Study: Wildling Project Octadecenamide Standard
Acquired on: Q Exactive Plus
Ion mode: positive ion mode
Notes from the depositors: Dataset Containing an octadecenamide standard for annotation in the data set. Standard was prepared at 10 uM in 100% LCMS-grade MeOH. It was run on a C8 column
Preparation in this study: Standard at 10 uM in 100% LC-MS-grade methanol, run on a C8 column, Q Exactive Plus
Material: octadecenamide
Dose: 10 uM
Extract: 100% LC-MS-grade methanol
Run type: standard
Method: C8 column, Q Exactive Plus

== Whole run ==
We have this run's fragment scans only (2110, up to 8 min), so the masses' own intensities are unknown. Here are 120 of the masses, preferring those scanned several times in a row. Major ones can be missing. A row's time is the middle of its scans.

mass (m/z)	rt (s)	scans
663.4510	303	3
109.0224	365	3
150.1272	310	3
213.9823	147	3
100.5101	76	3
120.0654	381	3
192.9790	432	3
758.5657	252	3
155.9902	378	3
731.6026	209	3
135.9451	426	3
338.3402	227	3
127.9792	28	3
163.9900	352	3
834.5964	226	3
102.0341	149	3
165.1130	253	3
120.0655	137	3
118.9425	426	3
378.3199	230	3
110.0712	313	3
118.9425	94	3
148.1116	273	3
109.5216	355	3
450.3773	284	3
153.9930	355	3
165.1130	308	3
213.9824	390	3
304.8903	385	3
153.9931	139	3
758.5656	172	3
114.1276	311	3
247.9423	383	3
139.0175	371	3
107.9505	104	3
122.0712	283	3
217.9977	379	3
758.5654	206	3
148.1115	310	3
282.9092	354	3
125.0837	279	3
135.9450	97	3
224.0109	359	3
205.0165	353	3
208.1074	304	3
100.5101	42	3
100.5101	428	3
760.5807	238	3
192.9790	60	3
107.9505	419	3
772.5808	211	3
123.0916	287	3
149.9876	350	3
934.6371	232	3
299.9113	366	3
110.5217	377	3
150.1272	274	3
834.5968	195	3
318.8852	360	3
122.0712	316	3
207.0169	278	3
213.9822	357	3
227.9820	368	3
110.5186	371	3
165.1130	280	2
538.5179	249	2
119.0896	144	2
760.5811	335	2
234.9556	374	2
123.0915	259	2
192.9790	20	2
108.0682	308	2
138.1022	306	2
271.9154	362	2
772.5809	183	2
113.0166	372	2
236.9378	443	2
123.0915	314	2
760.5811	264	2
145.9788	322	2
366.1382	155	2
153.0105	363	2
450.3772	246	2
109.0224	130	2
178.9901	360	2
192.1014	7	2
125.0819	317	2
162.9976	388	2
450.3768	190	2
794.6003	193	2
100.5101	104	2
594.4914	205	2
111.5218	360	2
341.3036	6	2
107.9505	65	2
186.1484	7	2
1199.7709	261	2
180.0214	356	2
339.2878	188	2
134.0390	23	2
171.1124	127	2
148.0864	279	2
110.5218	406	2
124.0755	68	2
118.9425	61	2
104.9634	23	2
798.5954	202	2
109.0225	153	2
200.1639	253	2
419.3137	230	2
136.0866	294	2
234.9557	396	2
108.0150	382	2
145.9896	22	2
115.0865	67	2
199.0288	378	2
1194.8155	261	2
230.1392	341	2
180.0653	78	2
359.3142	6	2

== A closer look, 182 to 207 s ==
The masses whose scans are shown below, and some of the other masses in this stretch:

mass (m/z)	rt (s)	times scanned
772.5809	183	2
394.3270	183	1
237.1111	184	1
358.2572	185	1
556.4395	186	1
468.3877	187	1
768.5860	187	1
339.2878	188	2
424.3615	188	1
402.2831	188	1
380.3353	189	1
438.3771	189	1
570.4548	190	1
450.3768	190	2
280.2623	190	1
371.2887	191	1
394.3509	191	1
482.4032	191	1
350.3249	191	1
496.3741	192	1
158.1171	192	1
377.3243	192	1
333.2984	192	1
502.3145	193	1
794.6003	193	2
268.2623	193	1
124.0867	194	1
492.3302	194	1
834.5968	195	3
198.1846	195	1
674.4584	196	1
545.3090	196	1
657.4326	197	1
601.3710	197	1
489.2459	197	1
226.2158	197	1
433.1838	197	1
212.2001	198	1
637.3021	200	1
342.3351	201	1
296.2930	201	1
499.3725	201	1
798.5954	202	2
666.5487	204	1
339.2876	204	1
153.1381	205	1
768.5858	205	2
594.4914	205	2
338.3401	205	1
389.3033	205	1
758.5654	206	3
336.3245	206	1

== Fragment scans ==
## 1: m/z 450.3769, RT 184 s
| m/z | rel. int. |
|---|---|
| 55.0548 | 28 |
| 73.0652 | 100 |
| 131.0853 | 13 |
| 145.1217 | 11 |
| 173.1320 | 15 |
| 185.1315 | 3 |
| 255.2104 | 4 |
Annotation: C24H52NO6+; most likely C24H48O6 as [M+NH4]+. No structure assigned. (p = 0.80).
Peaks:
- 173.1320 C13H17+
- 145.1217 C8H17O2+
- 131.0853 C10H11+
- 73.0652 C4H9O+
- 55.0548 C4H7+
Chance of each structure for C24H48O6 [M+NH4]+:
- 0.48 1,6,11,16,21,26-hexaoxacyclotriacontane, C1CCOCCCCOCCCCOCCCCOCCCCOCCCCOC1
- 0.52 other

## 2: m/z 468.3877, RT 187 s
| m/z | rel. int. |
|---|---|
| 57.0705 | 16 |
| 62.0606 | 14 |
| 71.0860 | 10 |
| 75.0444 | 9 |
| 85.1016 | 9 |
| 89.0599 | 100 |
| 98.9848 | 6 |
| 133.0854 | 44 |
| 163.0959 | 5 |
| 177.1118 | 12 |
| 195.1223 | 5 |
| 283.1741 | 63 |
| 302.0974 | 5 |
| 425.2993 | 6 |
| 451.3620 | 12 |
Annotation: C24H54NO7+; most likely C24H50O7 as [M+NH4]+. No structure assigned. (p = 0.87). Class: Organooxygen compounds.
Peaks:
- 451.3620 C24H51O7+ loss of NH3
- 283.1741 C12H27O7+
- 195.1223 C8H19O5+
- 163.0959 C7H15O4+
- 85.1016 C6H13+
- 75.0444 C3H7O2+
- 71.0860 C5H11+
- 57.0705 C4H9+
Chance of each structure for C24H50O7 [M+NH4]+:
- 0.15 Hexaethylene glycol monododecyl ether, CCCCCCCCCCCCOCCOCCOCCOCCOCCOCCO
- 0.05 CCCCCCCCCCC(C)OCCOCCOCCOCCOCCOCCO (in silico)
- 0.04 CCCCCCCC(CCCC)OCCOCCOCCOCCOCCOCCO
- 0.76 other

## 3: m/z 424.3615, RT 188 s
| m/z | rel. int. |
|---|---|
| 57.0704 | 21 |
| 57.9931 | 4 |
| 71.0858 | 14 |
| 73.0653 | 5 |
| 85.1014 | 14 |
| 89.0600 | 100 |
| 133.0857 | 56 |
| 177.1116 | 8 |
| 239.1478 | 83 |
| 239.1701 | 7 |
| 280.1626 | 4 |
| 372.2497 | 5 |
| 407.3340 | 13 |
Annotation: Likely Laureth-5, CCCCCCCCCCCCOCCOCCOCCOCCOCCO or a close isomer (C22H46O6, [M+NH4]+). (p = 0.75). Class: Organooxygen compounds.
Peaks:
- 239.1478 C10H23O6+
- 85.1014 C6H13+
- 73.0653 C4H9O+
- 71.0858 C5H11+
- 57.0704 C4H9+
Chance of each structure for C22H46O6 [M+NH4]+:
- 0.47 Laureth-5, CCCCCCCCCCCCOCCOCCOCCOCCOCCO
- 0.17 CCCCCCCCCCC(C)OCCOCCOCCOCCOCCO
- 0.09 CCCCCCCCCC(CC)OCCOCCOCCOCCOCCO
- 0.04 CCCCCCCC(CCCC)OCCOCCOCCOCCOCCO
- 0.23 other

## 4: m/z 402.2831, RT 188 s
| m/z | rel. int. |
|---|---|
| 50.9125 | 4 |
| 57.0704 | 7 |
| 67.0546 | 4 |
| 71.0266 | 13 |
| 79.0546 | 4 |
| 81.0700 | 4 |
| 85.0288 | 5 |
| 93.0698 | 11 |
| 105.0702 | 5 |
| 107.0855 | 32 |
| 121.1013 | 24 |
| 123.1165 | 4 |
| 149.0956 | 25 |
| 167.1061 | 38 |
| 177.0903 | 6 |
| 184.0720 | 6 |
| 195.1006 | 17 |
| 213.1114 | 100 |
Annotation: Best ion formula, uncertain: C21H40NO6+. (p = 0.66).
Peaks:
- 213.1114 C11H17O4+
- 195.1006 C11H15O3+
- 177.0903 C11H13O2+
- 167.1061 C10H15O2+
- 149.0956 C10H13O+
- 121.1013 C9H13+
- 107.0855 C8H11+
- 105.0702 C8H9+
- 93.0698 C7H9+
- 85.0288 C4H5O2+
- 81.0700 C6H9+
- 67.0546 C5H7+
- 57.0704 C4H9+

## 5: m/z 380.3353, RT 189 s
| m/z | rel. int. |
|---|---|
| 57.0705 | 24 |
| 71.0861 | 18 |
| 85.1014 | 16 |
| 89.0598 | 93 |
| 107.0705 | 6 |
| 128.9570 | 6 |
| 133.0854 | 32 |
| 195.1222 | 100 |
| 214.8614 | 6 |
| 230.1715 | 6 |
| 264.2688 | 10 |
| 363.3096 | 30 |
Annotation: Likely 3,6,9,12-Tetraoxatetracosan-1-ol, CCCCCCCCCCCCOCCOCCOCCOCCO or a close isomer (C20H42O5, [M+NH4]+). (p = 0.75). Class: Organooxygen compounds.
Peaks:
- 363.3096 C20H43O5+ loss of NH3
- 264.2688 C18H34N+
- 195.1222 C8H19O5+
- 107.0705 C4H11O3+
- 85.1014 C6H13+
- 71.0861 C5H11+
- 57.0705 C4H9+

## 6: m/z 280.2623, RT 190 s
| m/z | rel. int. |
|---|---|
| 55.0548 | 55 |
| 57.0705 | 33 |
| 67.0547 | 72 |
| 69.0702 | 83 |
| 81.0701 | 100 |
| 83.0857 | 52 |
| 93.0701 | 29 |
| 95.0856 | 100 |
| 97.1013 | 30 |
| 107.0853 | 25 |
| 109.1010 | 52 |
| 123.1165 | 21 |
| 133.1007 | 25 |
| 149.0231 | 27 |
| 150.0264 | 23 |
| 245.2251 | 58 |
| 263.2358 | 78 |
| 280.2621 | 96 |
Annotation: A weak lead: FA 18:2 amide, C18H33NO, [M+H]+. (p = 0.66).
Peaks:
- 280.2621 C18H34NO+ precursor
- 263.2358 C18H31O+ loss of NH3
- 245.2251 C18H29+ loss of H2O + NH3
- 133.1007 C10H13+
- 123.1165 C9H15+
- 109.1010 C8H13+
- 107.0853 C8H11+
- 97.1013 C7H13+
- 95.0856 C7H11+
- 93.0701 C7H9+
- 83.0857 C6H11+
- 81.0701 C6H9+
- 69.0702 C5H9+
- 67.0547 C5H7+
- 57.0705 C4H9+
- 55.0548 C4H7+

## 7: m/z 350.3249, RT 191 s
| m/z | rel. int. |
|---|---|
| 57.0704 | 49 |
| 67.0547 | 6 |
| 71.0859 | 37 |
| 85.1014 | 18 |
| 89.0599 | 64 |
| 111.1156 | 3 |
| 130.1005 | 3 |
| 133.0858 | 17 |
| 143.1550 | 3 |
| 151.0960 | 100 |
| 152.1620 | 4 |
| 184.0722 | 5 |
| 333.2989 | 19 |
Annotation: Tentatively 2-[2-(2-tridecoxyethoxy)ethoxy]ethanol, CCCCCCCCCCCCCOCCOCCOCCO or a related isomer (C19H40O4, [M+NH4]+). (p = 0.58). Class: Organooxygen compounds.
Peaks:
- 333.2989 C19H41O4+ loss of NH3
- 151.0960 C6H15O4+
- 85.1014 C6H13+
- 71.0859 C5H11+
- 67.0547 C5H7+
- 57.0704 C4H9+

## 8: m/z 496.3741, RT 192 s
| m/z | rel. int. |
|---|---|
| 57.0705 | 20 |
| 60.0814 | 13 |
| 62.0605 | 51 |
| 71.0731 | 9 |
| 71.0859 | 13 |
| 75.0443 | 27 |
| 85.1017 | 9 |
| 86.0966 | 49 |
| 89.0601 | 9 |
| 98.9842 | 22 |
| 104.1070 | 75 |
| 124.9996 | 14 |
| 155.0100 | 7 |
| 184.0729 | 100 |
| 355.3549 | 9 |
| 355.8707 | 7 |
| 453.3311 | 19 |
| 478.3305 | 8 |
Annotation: Composition C25H55NO6P+; not identified further. (p = 1.00). Class: Glycerophospholipids.
Peaks:
- 184.0729 C5H15NO4P+
- 155.0100 C3H8O5P+
- 124.9996 C2H6O4P+
- 104.1070 C5H14NO+
- 98.9842 H4O4P+
- 86.0966 C5H12N+
- 85.1017 C6H13+
- 75.0443 C3H7O2+
- 71.0859 C5H11+
- 62.0605 C2H8NO+
- 60.0814 C3H10N+
- 57.0705 C4H9+

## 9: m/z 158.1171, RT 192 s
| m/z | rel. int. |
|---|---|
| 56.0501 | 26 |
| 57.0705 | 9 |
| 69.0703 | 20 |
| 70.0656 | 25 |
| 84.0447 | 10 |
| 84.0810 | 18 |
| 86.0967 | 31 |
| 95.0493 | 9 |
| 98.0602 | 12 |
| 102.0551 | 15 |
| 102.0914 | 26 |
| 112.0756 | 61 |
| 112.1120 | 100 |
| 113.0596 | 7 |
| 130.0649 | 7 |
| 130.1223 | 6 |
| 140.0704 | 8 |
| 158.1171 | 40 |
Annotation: C8H16NO2+; most likely C8H15NO2 as [M+H]+. No structure assigned. (p = 0.81).
Peaks:
- 158.1171 C8H16NO2+ precursor
- 130.1223 C7H16NO+ loss of CO
- 113.0596 C6H9O2+ loss of C2H7N
- 112.1120 C7H14N+ loss of CH2O2
- 112.0756 C6H10NO+ loss of C2H6O
- 102.0914 C5H12NO+ loss of C3H4O
- 102.0551 C4H8NO2+ loss of C4H8
- 98.0602 C5H8NO+ loss of C3H8O
- 95.0493 C6H7O+
- 86.0967 C5H12N+ loss of C3H4O2
- 84.0810 C5H10N+ loss of C3H6O2
- 84.0447 C4H6NO+ loss of C4H10O
- 70.0656 C4H8N+ loss of C4H8O2
- 69.0703 C5H9+ loss of C3H7NO2
- 57.0705 C4H9+
- 56.0501 C3H6N+

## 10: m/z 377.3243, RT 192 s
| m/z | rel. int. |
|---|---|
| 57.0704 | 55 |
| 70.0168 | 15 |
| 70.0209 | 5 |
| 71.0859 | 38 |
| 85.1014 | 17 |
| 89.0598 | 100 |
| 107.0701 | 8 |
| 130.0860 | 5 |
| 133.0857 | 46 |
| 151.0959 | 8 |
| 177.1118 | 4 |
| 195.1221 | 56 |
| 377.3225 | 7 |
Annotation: Composition C21H45O5+; not identified further. (p = 1.00). Class: Organooxygen compounds.
Peaks:
- 377.3225 C21H45O5+ precursor
- 195.1221 C8H19O5+
- 151.0959 C6H15O4+
- 107.0701 C4H11O3+
- 85.1014 C6H13+
- 71.0859 C5H11+
- 57.0704 C4H9+

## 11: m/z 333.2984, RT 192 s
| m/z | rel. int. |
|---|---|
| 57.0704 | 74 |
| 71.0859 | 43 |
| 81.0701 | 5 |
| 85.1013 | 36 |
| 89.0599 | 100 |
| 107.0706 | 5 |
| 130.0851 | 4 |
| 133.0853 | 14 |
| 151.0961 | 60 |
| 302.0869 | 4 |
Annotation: Comes out with scan 7, and together they fit one molecule, C19H40O4, as [M+NH4]+ there and [M+H]+ here. The ion is then C19H41O4+.
Peaks:
- 151.0961 C6H15O4+
- 107.0706 C4H11O3+
- 85.1013 C6H13+
- 81.0701 C6H9+
- 71.0859 C5H11+
- 57.0704 C4H9+

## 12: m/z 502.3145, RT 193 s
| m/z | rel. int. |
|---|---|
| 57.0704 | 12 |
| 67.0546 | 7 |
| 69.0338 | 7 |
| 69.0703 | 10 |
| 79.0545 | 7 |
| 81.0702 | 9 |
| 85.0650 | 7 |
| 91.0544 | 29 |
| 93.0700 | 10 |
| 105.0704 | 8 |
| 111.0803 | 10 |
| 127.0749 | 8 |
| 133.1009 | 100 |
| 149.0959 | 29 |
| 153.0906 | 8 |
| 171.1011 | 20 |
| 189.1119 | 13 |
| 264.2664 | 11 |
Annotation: [M+NH4]+ of C29H40O6, probably CCCc1ccc(C2OC(C(O)CO)C3OC(c4ccc(CCC)cc4)OC(CCC)C3O2)cc1. (p = 0.79). Class: Benzene and substituted derivatives.
Peaks:
- 189.1119 C9H17O4+
- 171.1011 C9H15O3+
- 153.0906 C9H13O2+
- 149.0959 C10H13O+
- 133.1009 C10H13+
- 127.0749 C7H11O2+
- 111.0803 C7H11O+
- 105.0704 C8H9+
- 93.0700 C7H9+
- 91.0544 C7H7+ benzyl/tropylium
- 85.0650 C5H9O+
- 81.0702 C6H9+
- 79.0545 C6H7+
- 69.0703 C5H9+
- 69.0338 C4H5O+
- 67.0546 C5H7+
- 57.0704 C4H9+
Chance of each structure for C29H40O6 [M+NH4]+:
- 0.79 CCCc1ccc(C2OC(C(O)CO)C3OC(c4ccc(CCC)cc4)OC(CCC)C3O2)cc1
- 0.21 other

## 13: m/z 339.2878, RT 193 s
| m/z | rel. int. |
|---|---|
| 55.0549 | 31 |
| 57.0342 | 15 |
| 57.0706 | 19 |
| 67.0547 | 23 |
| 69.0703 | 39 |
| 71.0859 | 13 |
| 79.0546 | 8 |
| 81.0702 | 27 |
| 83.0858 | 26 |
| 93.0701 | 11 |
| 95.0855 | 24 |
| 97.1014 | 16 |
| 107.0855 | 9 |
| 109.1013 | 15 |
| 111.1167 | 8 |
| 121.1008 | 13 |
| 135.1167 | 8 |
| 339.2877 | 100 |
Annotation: C21H39O3+; most likely C21H40O4 as [M+H-H2O]+. No structure assigned. (p = 0.97). Class: Glycerolipids.
Peaks:
- 339.2877 C21H39O3+ precursor
- 135.1167 C10H15+
- 121.1008 C9H13+
- 111.1167 C8H15+
- 109.1013 C8H13+
- 107.0855 C8H11+
- 97.1014 C7H13+
- 95.0855 C7H11+
- 93.0701 C7H9+
- 83.0858 C6H11+
- 81.0702 C6H9+
- 79.0546 C6H7+
- 71.0859 C5H11+
- 69.0703 C5H9+
- 67.0547 C5H7+
- 57.0706 C4H9+
- 57.0342 C3H5O+
- 55.0549 C4H7+

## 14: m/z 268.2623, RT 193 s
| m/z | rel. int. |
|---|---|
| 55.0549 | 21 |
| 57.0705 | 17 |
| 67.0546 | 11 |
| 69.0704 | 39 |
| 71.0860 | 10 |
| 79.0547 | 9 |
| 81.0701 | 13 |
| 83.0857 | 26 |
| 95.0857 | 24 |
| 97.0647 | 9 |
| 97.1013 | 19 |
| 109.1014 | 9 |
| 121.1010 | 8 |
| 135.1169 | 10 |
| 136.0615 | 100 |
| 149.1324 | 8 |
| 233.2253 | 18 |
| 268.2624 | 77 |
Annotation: Best ion formula, uncertain: C17H34NO+. (p = 0.53).
Peaks:
- 268.2624 C17H34NO+ precursor
- 233.2253 C17H29+ loss of H2O + NH3
- 135.1169 C10H15+
- 121.1010 C9H13+
- 109.1014 C8H13+
- 97.1013 C7H13+
- 97.0647 C6H9O+
- 95.0857 C7H11+
- 83.0857 C6H11+
- 81.0701 C6H9+
- 79.0547 C6H7+
- 71.0860 C5H11+
- 69.0704 C5H9+
- 67.0546 C5H7+
- 57.0705 C4H9+
- 55.0549 C4H7+

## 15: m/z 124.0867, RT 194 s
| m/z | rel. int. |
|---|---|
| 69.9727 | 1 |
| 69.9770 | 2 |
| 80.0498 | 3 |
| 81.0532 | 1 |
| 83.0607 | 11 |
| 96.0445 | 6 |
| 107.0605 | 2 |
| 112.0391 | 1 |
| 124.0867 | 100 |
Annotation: Composition C6H10N3+; not identified further. (p = 1.00). Class: Diazines.
Peaks:
- 124.0867 C6H10N3+ precursor
- 107.0605 C6H7N2+ loss of NH3
- 83.0607 C4H7N2+ loss of C2H3N
- 80.0498 C5H6N+ loss of CH4N2

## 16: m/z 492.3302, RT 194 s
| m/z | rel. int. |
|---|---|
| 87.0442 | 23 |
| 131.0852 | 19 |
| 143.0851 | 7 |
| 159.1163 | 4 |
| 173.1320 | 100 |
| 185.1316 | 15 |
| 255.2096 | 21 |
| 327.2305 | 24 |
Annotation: C28H46NO6+; most likely C28H42O6 as [M+NH4]+. No structure assigned. (p = 0.96). Class: Prenol lipids.
Peaks:
- 327.2305 C22H31O2+
- 255.2096 C19H27+
- 185.1316 C14H17+
- 173.1320 C13H17+
- 159.1163 C12H15+
- 143.0851 C11H11+
- 131.0852 C10H11+
- 87.0442 C4H7O2+
Chance of each structure for C28H42O6 [M+NH4]+:
- 0.21 CC(=O)OCCOCCOCCOC(=O)C1(C)CCCC2(C)c3ccc(C(C)C)cc3CCC12 (in silico)
- 0.79 other

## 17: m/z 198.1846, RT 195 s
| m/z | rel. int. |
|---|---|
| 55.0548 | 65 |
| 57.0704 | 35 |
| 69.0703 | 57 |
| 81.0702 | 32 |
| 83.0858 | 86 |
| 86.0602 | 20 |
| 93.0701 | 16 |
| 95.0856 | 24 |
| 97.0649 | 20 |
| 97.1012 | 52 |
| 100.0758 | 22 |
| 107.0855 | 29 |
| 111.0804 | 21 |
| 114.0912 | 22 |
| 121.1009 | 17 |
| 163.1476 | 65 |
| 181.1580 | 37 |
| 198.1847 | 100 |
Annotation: Composition C12H24NO+; not identified further. (p = 1.00). Class: Fatty Acyls.
Peaks:
- 198.1847 C12H24NO+ precursor
- 181.1580 C12H21O+ loss of NH3
- 163.1476 C12H19+ loss of H2O + NH3
- 121.1009 C9H13+
- 114.0912 C6H12NO+ loss of C6H12
- 111.0804 C7H11O+ loss of C5H13N
- 107.0855 C8H11+
- 100.0758 C5H10NO+ loss of C7H14
- 97.1012 C7H13+
- 97.0649 C6H9O+
- 95.0856 C7H11+
- 93.0701 C7H9+
- 86.0602 C4H8NO+
- 83.0858 C6H11+
- 81.0702 C6H9+
- 69.0703 C5H9+
- 57.0704 C4H9+
- 55.0548 C4H7+
Chance of each structure for C12H25NO2 [M+H-H2O]+:
- 0.07 3-hydroxydodecanamide, CCCCCCCCCC(O)CC(N)=O
- 0.03 CCCCCCC(O)CCCCC(N)=O (in silico)
- 0.90 other

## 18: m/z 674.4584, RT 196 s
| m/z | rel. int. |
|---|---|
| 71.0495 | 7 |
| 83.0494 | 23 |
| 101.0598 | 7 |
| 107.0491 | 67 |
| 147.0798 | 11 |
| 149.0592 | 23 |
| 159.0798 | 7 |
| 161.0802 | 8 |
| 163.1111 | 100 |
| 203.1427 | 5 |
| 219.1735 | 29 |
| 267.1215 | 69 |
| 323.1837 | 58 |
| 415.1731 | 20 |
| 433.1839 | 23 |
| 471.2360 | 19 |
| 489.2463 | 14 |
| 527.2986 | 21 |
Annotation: [M+NH4]+ of C39H60O8, probably CC(C)(C)c1cc(CCC(=O)OCC(CO)(CO)COC(=O)CCc2cc(C(C)(C)C)c(O)c(C(C)(C)C)c2)cc(C(C)(C)C)c1O. (p = 0.76). Class: Benzene and substituted derivatives.
Peaks:
- 489.2463 C27H37O8+
- 433.1839 C23H29O8+
- 323.1837 C18H27O5+
- 267.1215 C14H19O5+
- 219.1735 C15H23O+
- 203.1427 C14H19O+
- 163.1111 C11H15O+
- 161.0802 C7H13O4+
- 159.0798 C11H11O+
- 149.0592 C9H9O2+
- 147.0798 C10H11O+
- 107.0491 C7H7O+ hydroxybenzyl
- 101.0598 C5H9O2+
- 83.0494 C5H7O+
- 71.0495 C4H7O+
Chance of each structure for C39H60O8 [M+NH4]+:
- 0.76 CC(C)(C)c1cc(CCC(=O)OCC(CO)(CO)COC(=O)CCc2cc(C(C)(C)C)c(O)c(C(C)(C)C)c2)cc(C(C)(C)C)c1O
- 0.24 other

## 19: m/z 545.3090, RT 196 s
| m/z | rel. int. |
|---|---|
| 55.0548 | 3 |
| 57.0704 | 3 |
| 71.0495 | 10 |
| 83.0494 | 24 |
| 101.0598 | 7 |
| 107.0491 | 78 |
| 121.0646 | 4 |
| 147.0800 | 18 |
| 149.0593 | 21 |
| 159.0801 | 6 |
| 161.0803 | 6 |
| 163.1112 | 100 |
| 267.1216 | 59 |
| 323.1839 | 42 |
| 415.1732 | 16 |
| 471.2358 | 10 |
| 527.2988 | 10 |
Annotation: Composition C31H45O8+; not identified further. (p = 1.00). Class: Benzene and substituted derivatives.
Peaks:
- 527.2988 C31H43O7+ loss of H2O
- 471.2358 C27H35O7+ loss of C4H10O
- 415.1732 C23H27O7+
- 323.1839 C18H27O5+
- 267.1216 C14H19O5+
- 163.1112 C11H15O+
- 161.0803 C7H13O4+
- 159.0801 C11H11O+
- 149.0593 C9H9O2+
- 147.0800 C10H11O+
- 107.0491 C7H7O+
- 101.0598 C5H9O2+
- 83.0494 C5H7O+
- 71.0495 C4H7O+

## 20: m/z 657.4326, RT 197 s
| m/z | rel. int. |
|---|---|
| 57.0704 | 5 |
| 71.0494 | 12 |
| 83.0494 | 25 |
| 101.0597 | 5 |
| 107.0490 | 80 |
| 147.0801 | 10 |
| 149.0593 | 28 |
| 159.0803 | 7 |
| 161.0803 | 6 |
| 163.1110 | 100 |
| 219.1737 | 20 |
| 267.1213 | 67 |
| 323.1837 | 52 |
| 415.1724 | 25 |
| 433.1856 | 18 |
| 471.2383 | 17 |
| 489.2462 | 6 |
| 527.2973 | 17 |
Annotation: Elutes with scan 18, and the two masses fit one molecule, C39H60O8, as [M+NH4]+ there and [M+H]+ here. [M+H]+ of C39H60O8, probably CC(C)(C)c1cc(CCC(=O)OCC(CO)(CO)COC(=O)CCc2cc(C(C)(C)C)c(O)c(C(C)(C)C)c2)cc(C(C)(C)C)c1O. (p = 0.72). Class: Benzene and substituted derivatives.
Peaks:
- 489.2462 C27H37O8+
- 471.2383 C27H35O7+
- 433.1856 C23H29O8+
- 323.1837 C18H27O5+
- 267.1213 C14H19O5+
- 219.1737 C15H23O+
- 163.1110 C11H15O+
- 161.0803 C7H13O4+
- 159.0803 C11H11O+
- 149.0593 C9H9O2+
- 147.0801 C10H11O+
- 107.0490 C7H7O+ hydroxybenzyl
- 101.0597 C5H9O2+
- 83.0494 C5H7O+
- 71.0494 C4H7O+
- 57.0704 C4H9+
Chance of each structure for C39H60O8 [M+H]+:
- 0.72 CC(C)(C)c1cc(CCC(=O)OCC(CO)(CO)COC(=O)CCc2cc(C(C)(C)C)c(O)c(C(C)(C)C)c2)cc(C(C)(C)C)c1O
- 0.28 other

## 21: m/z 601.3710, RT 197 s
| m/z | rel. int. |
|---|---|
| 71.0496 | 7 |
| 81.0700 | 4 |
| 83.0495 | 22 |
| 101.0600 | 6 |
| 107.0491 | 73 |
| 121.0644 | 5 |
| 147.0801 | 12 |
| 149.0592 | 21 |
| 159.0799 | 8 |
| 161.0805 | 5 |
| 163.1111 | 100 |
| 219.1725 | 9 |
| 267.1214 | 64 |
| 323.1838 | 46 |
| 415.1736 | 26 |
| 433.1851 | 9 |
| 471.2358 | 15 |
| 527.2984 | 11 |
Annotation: Best ion formula, uncertain: C35H53O8+. (p = 0.63).
Peaks:
- 527.2984 C31H43O7+ loss of C4H10O
- 471.2358 C27H35O7+
- 433.1851 C23H29O8+
- 415.1736 C23H27O7+
- 323.1838 C18H27O5+
- 267.1214 C14H19O5+
- 163.1111 C11H15O+
- 161.0805 C7H13O4+
- 159.0799 C11H11O+
- 149.0592 C9H9O2+
- 147.0801 C10H11O+
- 121.0644 C8H9O+
- 107.0491 C7H7O+
- 101.0600 C5H9O2+
- 83.0495 C5H7O+
- 71.0496 C4H7O+
Chance of each structure for C35H52O8 [M+H]+:
- 0.16 CC(C)(C)c1cc(CCC(=O)OCC(CO)(CO)COC(=O)CCc2cc(C(C)(C)C)c(O)c(C(C)(C)C)c2)ccc1O (in silico)
- 0.84 other

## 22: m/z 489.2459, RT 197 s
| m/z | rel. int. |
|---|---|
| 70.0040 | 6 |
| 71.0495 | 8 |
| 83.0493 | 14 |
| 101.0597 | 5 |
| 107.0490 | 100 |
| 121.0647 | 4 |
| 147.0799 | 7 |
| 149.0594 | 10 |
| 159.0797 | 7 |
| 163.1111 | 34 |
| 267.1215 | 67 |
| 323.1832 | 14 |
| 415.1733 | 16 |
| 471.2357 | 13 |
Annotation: C27H37O8+; most likely C27H36O8 as [M+H]+. No structure assigned. (p = 0.96).
Peaks:
- 471.2357 C27H35O7+ loss of H2O
- 415.1733 C23H27O7+ loss of C4H10O
- 267.1215 C14H19O5+
- 163.1111 C11H15O+
- 159.0797 C11H11O+
- 149.0594 C9H9O2+
- 147.0799 C10H11O+
- 107.0490 C7H7O+
- 101.0597 C5H9O2+
- 83.0493 C5H7O+
- 71.0495 C4H7O+
Chance of each structure for C27H36O8 [M+H]+:
- 0.19 CC(C)(C)c1cc(CCC(=O)OCC(CO)(CO)COC(=O)CCc2ccc(O)cc2)ccc1O (in silico)
- 0.81 other

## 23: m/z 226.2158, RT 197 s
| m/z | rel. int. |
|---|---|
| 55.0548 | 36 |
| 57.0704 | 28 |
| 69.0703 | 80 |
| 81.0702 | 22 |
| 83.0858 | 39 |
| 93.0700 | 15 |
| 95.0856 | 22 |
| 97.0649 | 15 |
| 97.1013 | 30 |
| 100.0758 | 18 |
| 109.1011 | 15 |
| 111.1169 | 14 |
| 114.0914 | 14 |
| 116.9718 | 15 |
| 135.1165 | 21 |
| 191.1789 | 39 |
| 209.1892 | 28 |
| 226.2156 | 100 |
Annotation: Level 3: related to FA 18:1 amide, with -C4H8 (-56.0626 Da). So [M+H]+ of C14H27NO. Suggests C4H8 fewer (shorter chain). The link is tentative.
Peaks:
- 226.2156 C14H28NO+ precursor
- 209.1892 C14H25O+ loss of NH3
- 191.1789 C14H23+ loss of H2O + NH3
- 114.0914 C6H12NO+
- 111.1169 C8H15+
- 109.1011 C8H13+
- 100.0758 C5H10NO+
- 97.1013 C7H13+
- 97.0649 C6H9O+
- 95.0856 C7H11+
- 93.0700 C7H9+
- 83.0858 C6H11+
- 81.0702 C6H9+
- 69.0703 C5H9+
- 57.0704 C4H9+
- 55.0548 C4H7+

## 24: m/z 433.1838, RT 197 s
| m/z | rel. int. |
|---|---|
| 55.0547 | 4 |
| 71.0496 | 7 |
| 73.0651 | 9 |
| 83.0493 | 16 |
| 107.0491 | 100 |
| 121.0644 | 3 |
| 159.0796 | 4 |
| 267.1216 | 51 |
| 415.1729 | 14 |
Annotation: Composition C23H29O8+; not identified further. (p = 0.99).
Peaks:
- 415.1729 C23H27O7+ loss of H2O
- 267.1216 C14H19O5+
- 107.0491 C7H7O+
- 83.0493 C5H7O+
- 73.0651 C4H9O+
- 71.0496 C4H7O+

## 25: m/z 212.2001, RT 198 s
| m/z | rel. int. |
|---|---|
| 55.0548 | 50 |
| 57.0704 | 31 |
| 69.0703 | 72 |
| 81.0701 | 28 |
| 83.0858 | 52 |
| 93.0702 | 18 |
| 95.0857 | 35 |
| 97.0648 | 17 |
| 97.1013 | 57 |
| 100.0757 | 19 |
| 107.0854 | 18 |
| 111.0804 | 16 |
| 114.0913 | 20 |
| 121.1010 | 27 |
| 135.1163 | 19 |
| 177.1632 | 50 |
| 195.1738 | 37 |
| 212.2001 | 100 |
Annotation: Composition C13H26NO+; not identified further. (p = 1.00).
Peaks:
- 212.2001 C13H26NO+ precursor
- 195.1738 C13H23O+ loss of NH3
- 177.1632 C13H21+ loss of H2O + NH3
- 135.1163 C10H15+
- 114.0913 C6H12NO+ loss of C7H14
- 111.0804 C7H11O+
- 107.0854 C8H11+
- 100.0757 C5H10NO+
- 97.1013 C7H13+
- 97.0648 C6H9O+
- 95.0857 C7H11+
- 93.0702 C7H9+
- 83.0858 C6H11+
- 81.0701 C6H9+
- 69.0703 C5H9+
- 57.0704 C4H9+
- 55.0548 C4H7+

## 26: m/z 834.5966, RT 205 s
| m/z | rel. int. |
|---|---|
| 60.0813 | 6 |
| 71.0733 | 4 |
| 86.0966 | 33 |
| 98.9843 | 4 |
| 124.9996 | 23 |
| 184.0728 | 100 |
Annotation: Fragments are those of a phosphatidylcholine. Mass fits PC 40:6, C48H84NO8P, as [M+H]+.
Peaks:
- 184.0728 C5H15NO4P+
- 124.9996 C2H6O4P+
- 98.9843 H4O4P+
- 86.0966 C5H12N+
- 60.0813 C3H10N+

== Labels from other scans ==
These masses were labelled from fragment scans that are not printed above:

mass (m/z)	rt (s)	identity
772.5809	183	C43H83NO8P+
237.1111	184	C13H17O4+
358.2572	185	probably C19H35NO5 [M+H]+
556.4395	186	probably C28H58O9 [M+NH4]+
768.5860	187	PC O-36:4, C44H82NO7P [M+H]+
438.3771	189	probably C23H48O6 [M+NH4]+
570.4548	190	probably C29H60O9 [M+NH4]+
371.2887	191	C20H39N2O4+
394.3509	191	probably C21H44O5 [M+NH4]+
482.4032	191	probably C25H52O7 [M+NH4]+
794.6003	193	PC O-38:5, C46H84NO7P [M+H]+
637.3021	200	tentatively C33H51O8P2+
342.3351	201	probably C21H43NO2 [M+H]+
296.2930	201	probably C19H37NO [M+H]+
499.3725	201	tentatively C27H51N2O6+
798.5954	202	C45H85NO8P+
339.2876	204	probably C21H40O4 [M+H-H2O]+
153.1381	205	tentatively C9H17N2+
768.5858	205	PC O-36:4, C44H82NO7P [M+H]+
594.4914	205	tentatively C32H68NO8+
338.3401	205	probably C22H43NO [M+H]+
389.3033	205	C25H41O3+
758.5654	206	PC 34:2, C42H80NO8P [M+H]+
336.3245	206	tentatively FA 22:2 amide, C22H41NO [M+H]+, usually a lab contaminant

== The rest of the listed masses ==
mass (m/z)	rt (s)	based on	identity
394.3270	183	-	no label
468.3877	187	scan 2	probably C24H50O7 [M+NH4]+
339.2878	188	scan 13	probably C21H40O4 [M+H-H2O]+
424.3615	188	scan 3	likely Laureth-5 or an isomer, C22H46O6 [M+NH4]+, usually a lab contaminant
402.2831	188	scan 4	tentatively C21H40NO6+
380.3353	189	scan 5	likely 3,6,9,12-Tetraoxatetracosan-1-ol or an isomer, C20H42O5 [M+NH4]+, usually a lab contaminant
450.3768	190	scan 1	probably C24H48O6 [M+NH4]+
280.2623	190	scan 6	tentatively FA 18:2 amide, C18H33NO [M+H]+
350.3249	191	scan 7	tentatively 2-[2-(2-tridecoxyethoxy)ethoxy]ethanol or an isomer, C19H40O4 [M+NH4]+, usually a lab contaminant
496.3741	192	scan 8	C25H55NO6P+
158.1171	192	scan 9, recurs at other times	probably C8H15NO2 [M+H]+ (perhaps background, or a peak's tail)
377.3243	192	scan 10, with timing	probably [M+H]+ of the molecule that gives 394.3509 (C21H44O5)
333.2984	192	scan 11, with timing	probably [M+H]+ of the molecule that gives 350.3249 (tentatively 2-[2-(2-tridecoxyethoxy)ethoxy]ethanol or an isomer), usually a lab contaminant
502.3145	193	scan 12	likely CCCc1ccc(C2OC(C(O)CO)C3OC(c4ccc(CCC)cc4)OC(CCC)C3O2)cc1, C29H40O6 [M+NH4]+
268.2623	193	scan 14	tentatively C17H34NO+
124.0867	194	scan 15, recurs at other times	C6H10N3+ (perhaps background, or a peak's tail)
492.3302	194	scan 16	probably C28H42O6 [M+NH4]+
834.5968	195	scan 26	PC 40:6, C48H84NO8P [M+H]+
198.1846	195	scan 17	C12H24NO+
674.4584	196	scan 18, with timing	probably [M+NH4]+ of the molecule that gives 657.4326 (C39H60O8), usually a lab contaminant
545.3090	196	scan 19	C31H45O8+
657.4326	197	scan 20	likely CC(C)(C)c1cc(CCC(=O)OCC(CO)(CO)COC(=O)CCc2cc(C(C)(C)C)c(O)c(C(C)(C)C)c2)cc(C(C)(C)C)c1O, C39H60O8 [M+H]+, usually a lab contaminant
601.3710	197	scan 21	tentatively C35H53O8+
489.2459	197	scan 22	probably C27H36O8 [M+H]+
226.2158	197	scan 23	probably C14H27NO [M+H]+
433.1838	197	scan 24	C23H29O8+
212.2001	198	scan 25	C13H26NO+
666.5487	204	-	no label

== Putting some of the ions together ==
- At 191 s, 2 masses probably come from one molecule, C21H44O5: 394.3509 [M+NH4]+ and 377.3243 [M+H]+.
- At 191 s, 2 masses probably come from one molecule, tentatively 2-[2-(2-tridecoxyethoxy)ethoxy]ethanol or an isomer (C19H40O4), usually a lab contaminant: 350.3249 [M+NH4]+ and 333.2984 [M+H]+.
- At 197 s, 2 masses probably come from one molecule, likely CC(C)(C)c1cc(CCC(=O)OCC(CO)(CO)COC(=O)CCc2cc(C(C)(C)C)c(O)c(C(C)(C)C)c2)cc(C(C)(C)C)c1O (C39H60O8), usually a lab contaminant: 657.4326 [M+H]+ and 674.4584 [M+NH4]+.